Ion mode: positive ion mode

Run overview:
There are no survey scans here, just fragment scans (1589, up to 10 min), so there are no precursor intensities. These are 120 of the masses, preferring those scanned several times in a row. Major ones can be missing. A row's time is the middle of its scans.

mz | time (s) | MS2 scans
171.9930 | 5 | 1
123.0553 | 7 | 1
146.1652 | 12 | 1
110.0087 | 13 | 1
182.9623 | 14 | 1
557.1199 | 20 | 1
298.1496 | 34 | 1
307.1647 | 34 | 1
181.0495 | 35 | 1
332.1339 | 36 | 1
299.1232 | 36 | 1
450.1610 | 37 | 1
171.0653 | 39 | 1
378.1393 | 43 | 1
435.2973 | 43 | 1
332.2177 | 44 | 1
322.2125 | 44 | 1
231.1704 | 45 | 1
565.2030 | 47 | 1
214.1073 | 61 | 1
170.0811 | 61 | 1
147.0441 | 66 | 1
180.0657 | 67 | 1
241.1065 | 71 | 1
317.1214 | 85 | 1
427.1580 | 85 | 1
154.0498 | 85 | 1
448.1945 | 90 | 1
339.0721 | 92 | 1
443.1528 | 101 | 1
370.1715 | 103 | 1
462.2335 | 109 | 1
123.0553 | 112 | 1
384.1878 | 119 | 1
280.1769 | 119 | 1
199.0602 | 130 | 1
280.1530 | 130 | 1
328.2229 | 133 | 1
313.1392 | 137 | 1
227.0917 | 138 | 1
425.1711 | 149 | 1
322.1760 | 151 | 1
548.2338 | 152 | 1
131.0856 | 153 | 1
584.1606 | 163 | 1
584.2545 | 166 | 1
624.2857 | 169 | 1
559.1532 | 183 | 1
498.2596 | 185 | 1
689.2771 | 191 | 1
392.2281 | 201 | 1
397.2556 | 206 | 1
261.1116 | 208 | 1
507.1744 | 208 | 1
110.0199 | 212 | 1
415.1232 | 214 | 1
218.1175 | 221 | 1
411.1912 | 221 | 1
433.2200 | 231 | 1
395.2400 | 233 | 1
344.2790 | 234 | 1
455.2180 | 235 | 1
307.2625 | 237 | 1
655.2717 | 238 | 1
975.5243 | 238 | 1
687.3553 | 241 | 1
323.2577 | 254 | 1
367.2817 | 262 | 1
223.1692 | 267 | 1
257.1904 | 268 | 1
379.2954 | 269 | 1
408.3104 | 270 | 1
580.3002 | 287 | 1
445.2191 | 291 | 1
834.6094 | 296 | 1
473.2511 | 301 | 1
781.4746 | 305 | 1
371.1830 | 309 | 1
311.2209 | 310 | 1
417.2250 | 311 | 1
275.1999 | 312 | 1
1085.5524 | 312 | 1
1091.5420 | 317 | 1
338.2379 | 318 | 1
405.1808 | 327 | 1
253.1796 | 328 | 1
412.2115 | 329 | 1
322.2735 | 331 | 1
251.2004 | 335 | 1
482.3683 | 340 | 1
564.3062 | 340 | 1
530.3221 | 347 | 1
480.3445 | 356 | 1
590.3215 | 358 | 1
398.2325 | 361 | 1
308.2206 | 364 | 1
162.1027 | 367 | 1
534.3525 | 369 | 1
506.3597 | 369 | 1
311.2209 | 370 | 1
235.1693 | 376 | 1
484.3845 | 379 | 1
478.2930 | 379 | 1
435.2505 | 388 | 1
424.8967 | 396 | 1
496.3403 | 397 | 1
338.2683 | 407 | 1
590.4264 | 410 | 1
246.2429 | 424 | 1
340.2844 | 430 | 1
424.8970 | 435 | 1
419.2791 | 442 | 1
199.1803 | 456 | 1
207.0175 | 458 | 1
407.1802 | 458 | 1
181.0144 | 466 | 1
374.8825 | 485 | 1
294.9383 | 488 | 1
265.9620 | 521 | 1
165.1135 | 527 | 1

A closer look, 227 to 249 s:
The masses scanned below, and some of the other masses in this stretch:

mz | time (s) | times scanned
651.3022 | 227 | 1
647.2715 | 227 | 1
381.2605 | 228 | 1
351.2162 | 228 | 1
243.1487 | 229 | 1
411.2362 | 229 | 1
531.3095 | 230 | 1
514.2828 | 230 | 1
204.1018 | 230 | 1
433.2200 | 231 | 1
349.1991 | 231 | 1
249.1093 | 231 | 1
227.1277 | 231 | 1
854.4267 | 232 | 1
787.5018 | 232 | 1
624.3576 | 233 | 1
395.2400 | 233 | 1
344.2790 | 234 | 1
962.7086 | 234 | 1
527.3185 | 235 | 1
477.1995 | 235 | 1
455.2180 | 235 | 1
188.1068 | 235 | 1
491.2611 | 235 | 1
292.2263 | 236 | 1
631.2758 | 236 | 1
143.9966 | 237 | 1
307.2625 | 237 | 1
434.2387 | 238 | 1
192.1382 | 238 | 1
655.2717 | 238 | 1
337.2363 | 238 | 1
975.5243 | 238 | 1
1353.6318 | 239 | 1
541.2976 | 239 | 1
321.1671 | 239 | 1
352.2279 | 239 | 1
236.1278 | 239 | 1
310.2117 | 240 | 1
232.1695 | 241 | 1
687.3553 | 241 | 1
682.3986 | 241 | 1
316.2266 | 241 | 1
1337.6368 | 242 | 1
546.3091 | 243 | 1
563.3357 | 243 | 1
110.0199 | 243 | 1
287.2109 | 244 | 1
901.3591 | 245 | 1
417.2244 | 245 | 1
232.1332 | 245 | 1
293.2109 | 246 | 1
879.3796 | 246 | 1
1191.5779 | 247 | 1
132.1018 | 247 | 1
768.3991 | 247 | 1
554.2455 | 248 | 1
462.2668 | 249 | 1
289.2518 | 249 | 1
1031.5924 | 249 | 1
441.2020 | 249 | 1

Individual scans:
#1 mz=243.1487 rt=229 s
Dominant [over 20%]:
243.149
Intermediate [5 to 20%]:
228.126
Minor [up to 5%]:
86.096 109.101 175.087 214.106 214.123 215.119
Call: Ion C15H19N2O+, likely [M+H]+ of C15H18N2O; structure open. Confidence 0.87.
Ranked candidates for C15H18N2O [M+H]+:
COc1ccc2nc3c(c(N)c2c1)CCCCC3: 0.22
3-(4-methoxyphenyl)-2-methyl-4,5,6,7-tetrahydroindazole, COc1ccc(-c2c3c(nn2C)CCCC3)cc1: 0.05
COc1cccc2c(N)c3c(nc12)CCCCC3: 0.03
something else: 0.70
Annotated peaks:
86.096 = C5H12N+
109.101 = C8H13+
175.087 = C10H11N2O+ (C5H8 lost)
214.123 = C14H16NO+ (CH3N lost)
215.119 = C13H15N2O+ (C2H4 lost)
228.126 = C14H16N2O+•
243.149 = C15H19N2O+ (precursor)

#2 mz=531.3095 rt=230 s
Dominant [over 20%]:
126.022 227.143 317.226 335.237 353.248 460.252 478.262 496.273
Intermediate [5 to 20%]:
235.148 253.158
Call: Ion C26H47N2O7S+, likely [M+NH4]+ of C26H43NO7S; structure open. Confidence 0.96.
Ranked candidates for C26H43NO7S [M+NH4]+:
7-oxo-taurodeoxycholate, CC(CCC(=O)NCCS(=O)(=O)O)C1CCC2C3C(=O)CC4CC(O)CCC4(C)C3CC(O)C12C: 0.44
something else: 0.56
Annotated peaks:
126.022 = C2H8NO3S+
227.143 = C16H19O+
460.252 = C26H38NO4S+
478.262 = C26H40NO5S+ (2 H2O + NH3 lost)
496.273 = C26H42NO6S+ (H2O + NH3 lost)

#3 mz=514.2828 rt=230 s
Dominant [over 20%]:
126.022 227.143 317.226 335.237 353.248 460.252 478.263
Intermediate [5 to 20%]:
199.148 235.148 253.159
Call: Comes out with scan 2, and together they fit one molecule, C26H43NO7S, as [M+NH4]+ there and [M+H]+ here. [M+H]+ of C26H43NO7S; best candidate, uncertain: 7-oxo-taurodeoxycholate, CC(CCC(=O)NCCS(=O)(=O)O)C1CCC2C3C(=O)CC4CC(O)CCC4(C)C3CC(O)C12C. Confidence 0.54. Class: Steroids and steroid derivatives.
Ranked candidates for C26H43NO7S [M+H]+:
7-oxo-taurodeoxycholate, CC(CCC(=O)NCCS(=O)(=O)O)C1CCC2C3C(=O)CC4CC(O)CCC4(C)C3CC(O)C12C: 0.54
something else: 0.46
Annotated peaks:
126.022 = C2H8NO3S+
199.148 = C15H19+
227.143 = C16H19O+
235.148 = C18H19+
253.159 = C18H21O+
317.226 = C24H29+
335.237 = C24H31O+
353.248 = C24H33O2+
460.252 = C26H38NO4S+ (3 H2O lost)
478.263 = C26H40NO5S+ (2 H2O lost)

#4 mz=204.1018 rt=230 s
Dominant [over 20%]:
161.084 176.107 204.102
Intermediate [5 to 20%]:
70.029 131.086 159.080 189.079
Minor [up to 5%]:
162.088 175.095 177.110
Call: Composition C12H14NO2+; not identified further. Confidence 1.00.
Annotated peaks:
70.029 = C3H4NO+
131.086 = C10H11+ (C2H3NO2 lost)
159.080 = C11H11O+ (CH3NO lost)
161.084 = C10H11NO+•
176.107 = C11H14NO+ (CO lost)
189.079 = C11H11NO2+•
204.102 = C12H14NO2+ (precursor)

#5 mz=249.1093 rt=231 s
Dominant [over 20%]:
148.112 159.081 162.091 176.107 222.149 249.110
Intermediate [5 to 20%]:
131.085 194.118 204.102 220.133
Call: Composition C12H18NaO4+; not identified further. Another ion of the same compound would help confirm this. Much of the strong signal is not assigned to this ion.

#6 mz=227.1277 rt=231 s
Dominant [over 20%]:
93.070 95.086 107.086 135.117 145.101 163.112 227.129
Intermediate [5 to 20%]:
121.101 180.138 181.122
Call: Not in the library, but it fragments like Dodecanedioic acid (O=C(O)CCCCCCCCCCC(=O)O) offset by -4.0313 = -H4. Formula C12H18O4, [M+H]+. The scaffold is a hypothesis.
Annotated peaks:
93.070 = C7H9+
95.086 = C7H11+
107.086 = C8H11+
121.101 = C9H13+
135.117 = C10H15+ (C2H4O4 lost)
145.101 = C11H13+
163.112 = C11H15O+ (CH2O2 + H2O lost)
181.122 = C11H17O2+ (CH2O2 lost)
227.129 = C12H19O4+ (precursor)

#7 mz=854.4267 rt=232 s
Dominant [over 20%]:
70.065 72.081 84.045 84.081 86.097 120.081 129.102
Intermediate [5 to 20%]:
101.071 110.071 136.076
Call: Small ions: 136.076 C8H10NO+, 129.102 C6H13N2O+, 120.081 C8H10N+, 110.071 C5H8N3+, 101.071 C4H9N2O+, 86.097 C5H12N+, 84.081 C5H10N+, 84.045 C4H6NO+, 72.081 C4H10N+, 70.065 C4H8N+. No formula scored well. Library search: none.

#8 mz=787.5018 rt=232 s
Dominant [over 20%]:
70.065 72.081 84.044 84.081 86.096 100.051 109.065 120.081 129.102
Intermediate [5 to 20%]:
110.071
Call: Small ions: 120.081 C8H10N+, 109.065 C7H9O+, 100.051 C3H6N3O+, 86.096 C5H12N+, 84.081 C5H10N+, 84.044 C4H6NO+, 72.081 C4H10N+, 70.065 C4H8N+. No formula scored well. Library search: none.

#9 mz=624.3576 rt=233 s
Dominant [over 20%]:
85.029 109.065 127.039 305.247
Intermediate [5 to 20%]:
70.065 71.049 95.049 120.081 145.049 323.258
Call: Small ions: 127.039 C6H7O3+, 120.081 C8H10N+, 109.065 C7H9O+, 95.049 C6H7O+, 85.029 C4H5O2+, 71.049 C4H7O+, 70.065 C4H8N+. No formula scored well. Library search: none.

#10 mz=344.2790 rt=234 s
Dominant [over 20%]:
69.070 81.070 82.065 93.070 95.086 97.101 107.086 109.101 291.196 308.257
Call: Composition C19H38NO4+; not identified further. Confidence 0.98.
Annotated peaks:
69.070 = C5H9+
81.070 = C6H9+
82.065 = C5H8N+
93.070 = C7H9+
95.086 = C7H11+
97.101 = C7H13+
107.086 = C8H11+
109.101 = C8H13+
308.257 = C19H34NO2+ (2 H2O lost)

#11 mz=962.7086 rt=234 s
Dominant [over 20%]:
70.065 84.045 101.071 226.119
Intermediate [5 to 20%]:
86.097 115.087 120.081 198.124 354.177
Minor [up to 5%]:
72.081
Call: Small ions: 120.081 C8H10N+, 115.087 C5H11N2O+, 101.071 C4H9N2O+, 86.097 C5H12N+, 84.045 C4H6NO+, 70.065 C4H8N+. No formula scored well. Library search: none.

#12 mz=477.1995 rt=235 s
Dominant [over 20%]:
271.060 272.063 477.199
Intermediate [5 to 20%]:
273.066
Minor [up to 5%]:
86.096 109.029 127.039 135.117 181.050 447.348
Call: Composition C25H30N2NaO6+; not identified further. Another ion of the same compound would help confirm this.

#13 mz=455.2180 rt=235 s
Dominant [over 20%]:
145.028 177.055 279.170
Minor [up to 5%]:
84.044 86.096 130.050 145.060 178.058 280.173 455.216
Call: Ion C25H31N2O6+, likely [M+H]+ of C25H30N2O6; structure open. Confidence 1.00.
Ranked candidates for C25H30N2O6 [M+H]+:
COc1cc(C=CC(=O)NCCCCCNC(=O)C=Cc2ccc(O)c(OC)c2)ccc1O (in silico): 0.21
something else: 0.79
Annotated peaks:
145.028 = C9H5O2+
177.055 = C10H9O3+
279.170 = C15H23N2O3+
455.216 = C25H31N2O6+ (precursor)

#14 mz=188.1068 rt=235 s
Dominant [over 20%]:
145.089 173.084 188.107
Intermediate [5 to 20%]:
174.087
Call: Composition C12H14NO+; not identified further. Confidence 0.99.
Annotated peaks:
145.089 = C10H11N+•
173.084 = C11H11NO+•
188.107 = C12H14NO+ (precursor)

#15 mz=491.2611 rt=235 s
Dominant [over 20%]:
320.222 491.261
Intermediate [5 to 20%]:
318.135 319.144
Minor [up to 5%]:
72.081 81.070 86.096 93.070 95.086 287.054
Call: Small ions: 95.086 C7H11+, 93.070 C7H9+, 86.096 C5H12N+, 81.070 C6H9+, 72.081 C4H10N+. No formula scored well. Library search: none.

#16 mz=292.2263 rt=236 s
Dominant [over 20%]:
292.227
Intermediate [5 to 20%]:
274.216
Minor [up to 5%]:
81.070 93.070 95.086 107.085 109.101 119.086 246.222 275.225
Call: Composition C18H30NO2+; not identified further. Confidence 0.99.
Annotated peaks:
81.070 = C6H9+
93.070 = C7H9+
95.086 = C7H11+
107.085 = C8H11+
109.101 = C8H13+
119.086 = C9H11+
246.222 = C17H28N+ (CH2O2 lost)
274.216 = C18H28NO+ (H2O lost)
292.227 = C18H30NO2+ (precursor)

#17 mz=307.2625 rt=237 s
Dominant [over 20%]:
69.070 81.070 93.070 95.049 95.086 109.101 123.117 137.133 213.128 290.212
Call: Ion C20H35O2+, likely [M+H]+ of C20H34O2; structure open. Confidence 0.82.
Ranked candidates for C20H34O2 [M+H]+:
C=CC(C)(CCC=C(C)C)OC(O)C=C(C)CCC=C(C)C: 0.06
9-hydroxy-2,6,11,15-tetramethylhexadeca-2,6,14-trien-8-one, CC(C)=CCCC(C)=CC(=O)C(O)CC(C)CCC=C(C)C: 0.05
CC(C)=CCCC(C)=CCCC(C)=CCOCC(C)=CCO: 0.05
CC(C)=CCCC(C)=CCOOCC=C(C)CCC=C(C)C: 0.03
something else: 0.81
Annotated peaks:
69.070 = C5H9+
81.070 = C6H9+
93.070 = C7H9+
95.049 = C6H7O+
95.086 = C7H11+
109.101 = C8H13+
123.117 = C9H15+
137.133 = C10H17+

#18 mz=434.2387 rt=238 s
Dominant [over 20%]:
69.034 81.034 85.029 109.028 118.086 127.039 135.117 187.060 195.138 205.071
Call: Composition C20H36NO9+; not identified further. Confidence 1.00.
Annotated peaks:
69.034 = C4H5O+
81.034 = C5H5O+
85.029 = C4H5O2+
109.028 = C6H5O2+
127.039 = C6H7O3+
135.117 = C10H15+
187.060 = C8H11O5+
195.138 = C12H19O2+
205.071 = C8H13O6+

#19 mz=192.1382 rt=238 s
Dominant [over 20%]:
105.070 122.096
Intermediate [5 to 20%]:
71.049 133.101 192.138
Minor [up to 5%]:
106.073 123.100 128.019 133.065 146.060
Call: Ion C12H18NO+, likely [M+H]+ of C12H17NO; structure open. Confidence 0.97.
Ranked candidates for C12H17NO [M+H]+:
N-Phenethylisobutyramide, CC(C)C(=O)NCCc1ccccc1: 0.10
C4 0 N-Acyl 2-phenylethylamine, CCCC(=O)NCCc1ccccc1: 0.03
something else: 0.87
Annotated peaks:
71.049 = C4H7O+
105.070 = C8H9+ (C4H9NO lost)
122.096 = C8H12N+ (C4H6O lost)
133.101 = C10H13+ (C2H5NO lost)
192.138 = C12H18NO+ (precursor)

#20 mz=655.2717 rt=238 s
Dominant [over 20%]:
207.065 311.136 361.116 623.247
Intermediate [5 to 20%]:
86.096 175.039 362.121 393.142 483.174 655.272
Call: Ion formula probably C34H40N4NaO8+. Confidence 0.57.
Ranked candidates for C34H40N4O8 [M+Na]+:
C=CC1=C(C)C(Cc2[nH]c(C3c4[nH]c(CC5NC(=O)C(C)=C5CCO)c(C)c4C(=O)C3C(=O)OC)c(CCC(=O)O)c2C)NC1=O: 0.44
something else: 0.56
Annotated peaks:
86.096 = C5H12N+
175.039 = C10H7O3+
623.247 = C33H36N4NaO7+ (CH4O lost)
655.272 = C34H40N4NaO8+ (precursor)

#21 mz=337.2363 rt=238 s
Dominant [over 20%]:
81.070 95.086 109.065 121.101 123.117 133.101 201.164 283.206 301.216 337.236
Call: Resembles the [M+H-H2O]+ spectrum of FA 18:2;O3 (m/z 311.2217); the precursor differs by +C2H2. That gives C20H33O4+. Treat the relationship as a lead only.
Annotated peaks:
81.070 = C6H9+
95.086 = C7H11+
109.065 = C7H9O+
121.101 = C9H13+
123.117 = C9H15+
133.101 = C10H13+
283.206 = C20H27O+ (3 H2O lost)
301.216 = C20H29O2+ (2 H2O lost)
337.236 = C20H33O4+ (precursor)

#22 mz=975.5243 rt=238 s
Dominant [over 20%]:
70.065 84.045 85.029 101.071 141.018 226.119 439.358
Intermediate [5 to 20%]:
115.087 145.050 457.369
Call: Small ions: 115.087 C5H11N2O+, 101.071 C4H9N2O+, 85.029 C4H5O2+, 84.045 C4H6NO+, 70.065 C4H8N+. No formula scored well. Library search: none.

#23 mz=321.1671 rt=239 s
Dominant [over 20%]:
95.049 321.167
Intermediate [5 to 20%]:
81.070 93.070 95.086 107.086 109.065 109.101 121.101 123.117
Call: Ion C16H26NaO5+, likely [M+Na]+ of C16H26O5; structure open. Confidence 0.91.
Annotated peaks:
81.070 = C6H9+
93.070 = C7H9+
95.049 = C6H7O+
95.086 = C7H11+
107.086 = C8H11+
109.065 = C7H9O+
109.101 = C8H13+
121.101 = C9H13+
123.117 = C9H15+
321.167 = C16H26NaO5+ (precursor)

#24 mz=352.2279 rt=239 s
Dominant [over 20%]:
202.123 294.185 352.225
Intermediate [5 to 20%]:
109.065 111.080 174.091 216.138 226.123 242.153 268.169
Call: Tentative formulas, best first: C23H30NO2+, score 0.67. Top candidate: [M+H]+ of C23H29NO2. Under C23H30NO2+: assigned ions: 294.185 C20H24NO+, 268.169 C18H22NO+, 242.153 C16H20NO+, 226.123 C15H16NO+, 216.138 C14H18NO+, 202.123 C13H16NO+, 174.091 C11H12NO+, 111.080 C7H11O+, 109.065 C7H9O+. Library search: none.

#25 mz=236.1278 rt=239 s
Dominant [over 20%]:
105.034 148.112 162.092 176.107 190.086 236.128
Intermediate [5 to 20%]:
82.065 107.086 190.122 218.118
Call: Ion C13H18NO3+, likely [M+H]+ of C13H17NO3; structure open. Confidence 0.92.
Annotated peaks:
82.065 = C5H8N+
105.034 = C7H5O+
107.086 = C8H11+
148.112 = C10H14N+ (C3H4O3 lost)
162.092 = C10H12NO+ (C3H6O2 lost)
176.107 = C11H14NO+ (C2H4O2 lost)
190.086 = C11H12NO2+ (C2H6O lost)
190.122 = C12H16NO+ (CH2O2 lost)
218.118 = C13H16NO2+ (H2O lost)
236.128 = C13H18NO3+ (precursor)

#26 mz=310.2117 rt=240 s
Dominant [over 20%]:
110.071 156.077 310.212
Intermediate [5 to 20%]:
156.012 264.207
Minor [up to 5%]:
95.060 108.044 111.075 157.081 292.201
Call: Neutral formula C16H27N3O3 ([M+H]+); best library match C10:0 N-Acyl Histidine, SMILES CCCCCCCCCC(=O)NC(Cc1c[nH]cn1)C(=O)O. The spectrum does not separate it from His-C10:0 (CCCCCCCCCC(=O)NC(Cc1ncc[nH]1)C(=O)O).
Annotated peaks:
95.060 = C5H7N2+
108.044 = C6H6NO+
110.071 = C5H8N3+
156.077 = C6H10N3O2+
264.207 = C15H26N3O+ (CH2O2 lost)
292.201 = C16H26N3O2+ (H2O lost)
310.212 = C16H28N3O3+ (precursor)

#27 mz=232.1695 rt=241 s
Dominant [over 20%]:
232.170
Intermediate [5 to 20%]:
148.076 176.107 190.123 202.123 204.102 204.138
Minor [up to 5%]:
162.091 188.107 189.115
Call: Ion C15H22NO+, likely [M+H]+ of C15H21NO; structure open. Confidence 0.73.
Annotated peaks:
148.076 = C9H10NO+ (C6H12 lost)
162.091 = C10H12NO+ (C5H10 lost)
176.107 = C11H14NO+ (C4H8 lost)
188.107 = C12H14NO+ (C3H8 lost)
189.115 = C12H15NO+•
190.123 = C12H16NO+ (C3H6 lost)
202.123 = C13H16NO+ (C2H6 lost)
204.138 = C13H18NO+ (C2H4 lost)
232.170 = C15H22NO+ (precursor)

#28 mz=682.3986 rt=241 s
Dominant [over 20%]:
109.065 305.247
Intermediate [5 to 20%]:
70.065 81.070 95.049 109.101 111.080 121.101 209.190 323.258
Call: Small ions: 121.101 C9H13+, 109.101 C8H13+, 109.065 C7H9O+, 81.070 C6H9+, 70.065 C4H8N+. Tentative formulas, best first: C32H60NO14+, score 0.25. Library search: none.

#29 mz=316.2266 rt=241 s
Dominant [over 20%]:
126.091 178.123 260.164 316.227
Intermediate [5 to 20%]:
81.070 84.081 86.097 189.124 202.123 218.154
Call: Ion C20H30NO2+, likely [M+H]+ of C20H29NO2; structure open. Confidence 0.82.
Annotated peaks:
81.070 = C6H9+
84.081 = C5H10N+
86.097 = C5H12N+
126.091 = C7H12NO+
178.123 = C11H16NO+
202.123 = C13H16NO+
218.154 = C14H20NO+ (C6H10O lost)
260.164 = C16H22NO2+ (C4H8 lost)
316.227 = C20H30NO2+ (precursor)

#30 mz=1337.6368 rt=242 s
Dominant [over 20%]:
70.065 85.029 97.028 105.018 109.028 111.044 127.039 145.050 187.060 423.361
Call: Small ions: 127.039 C6H7O3+, 105.018 C3H5O4+, 97.028 C5H5O2+, 85.029 C4H5O2+, 70.065 C4H8N+. No formula scored well. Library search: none.

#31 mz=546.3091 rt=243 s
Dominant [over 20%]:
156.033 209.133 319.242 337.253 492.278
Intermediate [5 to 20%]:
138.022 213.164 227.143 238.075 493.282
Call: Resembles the [M+H]+ spectrum of Cys-CA (CC(CCC(=O)NC(CS)C(=O)O)C1CCC2C3C(O)CC4CC(O)CCC4(C)C3CC(O)C12C, m/z 512.3040); the precursor differs by +H2O2. So [M+H]+ of C27H47NO8S. Suggests two hydroxyls across a double bond. The formula is firmer than the structure.
Annotated peaks:
156.033 = C3H10NO4S+
209.133 = C16H17+
213.164 = C16H21+
227.143 = C16H19O+
238.075 = C8H16NO5S+
319.242 = C24H31+
337.253 = C24H33O+
492.278 = C27H42NO5S+ (3 H2O lost)

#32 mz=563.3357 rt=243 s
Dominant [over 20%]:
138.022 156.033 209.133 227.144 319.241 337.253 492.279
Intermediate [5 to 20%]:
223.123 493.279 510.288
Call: Comes out with scan 31, and together they fit one molecule, C27H47NO8S, as [M+H]+ there and [M+NH4]+ here. The ion is then C27H51N2O8S+.
Ranked candidates for C27H47NO8S [M+NH4]+:
CC(CCC(=O)NC(CO)CS(=O)(=O)O)C1CCC2C3C(O)CC4CC(O)CCC4(C)C3CC(O)C12C: 0.45
CC(CCC(=O)NCC(O)CS(=O)(=O)O)C1CCC2C3C(O)CC4CC(O)CCC4(C)C3CC(O)C12C (in silico): 0.07
something else: 0.48
Annotated peaks:
138.022 = C3H8NO3S+
156.033 = C3H10NO4S+
223.123 = C15H15N2+
227.144 = C16H19O+
492.279 = C27H42NO5S+
510.288 = C27H44NO6S+ (2 H2O + NH3 lost)

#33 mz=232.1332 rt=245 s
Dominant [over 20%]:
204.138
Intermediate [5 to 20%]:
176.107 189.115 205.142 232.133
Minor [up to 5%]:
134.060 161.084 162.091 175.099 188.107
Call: Composition C14H18NO2+; not identified further. Confidence 1.00.
Annotated peaks:
134.060 = C8H8NO+ (C6H10O lost)
176.107 = C11H14NO+ (C3H4O lost)
204.138 = C13H18NO+ (CO lost)
232.133 = C14H18NO2+ (precursor)

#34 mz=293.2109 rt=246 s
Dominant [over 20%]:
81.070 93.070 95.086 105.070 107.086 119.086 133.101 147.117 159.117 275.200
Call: Composition C18H29O3+; not identified further. Confidence 1.00.
Annotated peaks:
81.070 = C6H9+
93.070 = C7H9+
95.086 = C7H11+
105.070 = C8H9+
107.086 = C8H11+
119.086 = C9H11+
133.101 = C10H13+
147.117 = C11H15+
159.117 = C12H15+
275.200 = C18H27O2+ (H2O lost)

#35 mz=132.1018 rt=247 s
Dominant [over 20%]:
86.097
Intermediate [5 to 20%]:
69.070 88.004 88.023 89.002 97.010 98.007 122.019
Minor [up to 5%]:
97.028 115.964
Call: Ion C6H14NO2+, likely [M+H]+ of C6H13NO2; structure open. Confidence 0.97.
Ranked candidates for C6H13NO2 [M+H]+:
Leucine, CC(C)CC(N)C(=O)O: 0.50
Isoleucine, CCC(C)C(N)C(=O)O: 0.08
Norleucine, CCCCC(N)C(=O)O: 0.03
something else: 0.39
Annotated peaks:
69.070 = C5H9+ (CH5NO2 lost)
86.097 = C5H12N+ (CH2O2 lost)

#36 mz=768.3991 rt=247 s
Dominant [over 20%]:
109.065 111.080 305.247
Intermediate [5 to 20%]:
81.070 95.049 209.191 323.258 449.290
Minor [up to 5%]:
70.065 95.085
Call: Small ions: 109.065 C7H9O+, 81.070 C6H9+. No formula scored well. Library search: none.

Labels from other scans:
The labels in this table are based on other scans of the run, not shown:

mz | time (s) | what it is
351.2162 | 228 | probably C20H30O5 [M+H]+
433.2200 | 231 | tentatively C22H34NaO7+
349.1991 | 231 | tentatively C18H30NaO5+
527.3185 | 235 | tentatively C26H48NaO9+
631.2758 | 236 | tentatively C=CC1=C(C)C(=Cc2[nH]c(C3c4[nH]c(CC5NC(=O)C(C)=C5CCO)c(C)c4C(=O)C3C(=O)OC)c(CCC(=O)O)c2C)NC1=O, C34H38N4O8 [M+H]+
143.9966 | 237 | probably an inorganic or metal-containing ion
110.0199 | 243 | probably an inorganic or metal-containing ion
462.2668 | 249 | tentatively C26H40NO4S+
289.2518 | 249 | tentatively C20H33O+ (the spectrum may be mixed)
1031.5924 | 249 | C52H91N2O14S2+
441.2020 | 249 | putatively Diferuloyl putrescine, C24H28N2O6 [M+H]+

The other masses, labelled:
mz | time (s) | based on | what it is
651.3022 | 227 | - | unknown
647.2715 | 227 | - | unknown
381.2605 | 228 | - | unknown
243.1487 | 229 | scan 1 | probably C15H18N2O [M+H]+
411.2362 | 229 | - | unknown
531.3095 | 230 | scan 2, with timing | probably [M+NH4]+ of the molecule that gives 514.2828 (tentatively 7-oxo-taurodeoxycholate)
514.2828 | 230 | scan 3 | tentatively 7-oxo-taurodeoxycholate, C26H43NO7S [M+H]+
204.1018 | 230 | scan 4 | C12H14NO2+
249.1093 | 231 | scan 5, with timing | probably [M+Na]+ of the molecule that gives 227.1277 (C12H18O4)
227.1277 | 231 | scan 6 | probably C12H18O4 [M+H]+
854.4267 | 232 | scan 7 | unknown
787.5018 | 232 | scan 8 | unknown
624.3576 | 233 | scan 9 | unknown
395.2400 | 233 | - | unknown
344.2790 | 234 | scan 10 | C19H38NO4+
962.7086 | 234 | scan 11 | unknown
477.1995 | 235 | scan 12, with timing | probably [M+Na]+ of the molecule that gives 455.2180 (C25H30N2O6)
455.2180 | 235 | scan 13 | probably C25H30N2O6 [M+H]+
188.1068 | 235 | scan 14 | C12H14NO+
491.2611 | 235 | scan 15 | unknown
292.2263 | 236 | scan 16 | C18H30NO2+
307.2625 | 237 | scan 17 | probably C20H34O2 [M+H]+
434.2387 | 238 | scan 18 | C20H36NO9+
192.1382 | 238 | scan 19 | probably C12H17NO [M+H]+
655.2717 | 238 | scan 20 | tentatively C34H40N4NaO8+
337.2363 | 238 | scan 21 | C20H33O4+
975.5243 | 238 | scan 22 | unknown
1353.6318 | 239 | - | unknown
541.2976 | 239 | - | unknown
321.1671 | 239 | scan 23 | probably C16H26O5 [M+Na]+
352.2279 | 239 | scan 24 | unknown
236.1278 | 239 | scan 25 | probably C13H17NO3 [M+H]+
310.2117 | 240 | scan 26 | putatively C10:0 N-Acyl Histidine or an isomer, C16H27N3O3 [M+H]+
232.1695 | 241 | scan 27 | probably C15H21NO [M+H]+
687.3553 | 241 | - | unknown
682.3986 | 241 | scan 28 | unknown
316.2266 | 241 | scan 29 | probably C20H29NO2 [M+H]+
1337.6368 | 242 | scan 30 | unknown
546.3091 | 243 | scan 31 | probably C27H47NO8S [M+H]+
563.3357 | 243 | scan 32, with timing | probably [M+NH4]+ of the molecule that gives 546.3091 (C27H47NO8S)
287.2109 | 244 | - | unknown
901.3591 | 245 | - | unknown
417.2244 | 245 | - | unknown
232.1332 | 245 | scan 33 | C14H18NO2+
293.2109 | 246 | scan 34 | C18H29O3+
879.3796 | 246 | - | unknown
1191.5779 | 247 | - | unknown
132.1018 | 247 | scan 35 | probably C6H13NO2 [M+H]+
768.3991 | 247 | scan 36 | unknown
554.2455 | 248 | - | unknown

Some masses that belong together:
- At 230 s, 2 masses probably come from one molecule, tentatively 7-oxo-taurodeoxycholate (C26H43NO7S): 514.2828 [M+H]+ and 531.3095 [M+NH4]+.
- At 231 s, 2 masses probably come from one molecule, C12H18O4: 227.1277 [M+H]+ and 249.1093 [M+Na]+.
- At 235 s, 2 masses probably come from one molecule, C25H30N2O6: 455.2180 [M+H]+ and 477.1995 [M+Na]+.
- At 243 s, 2 masses probably come from one molecule, C27H47NO8S: 546.3091 [M+H]+ and 563.3357 [M+NH4]+.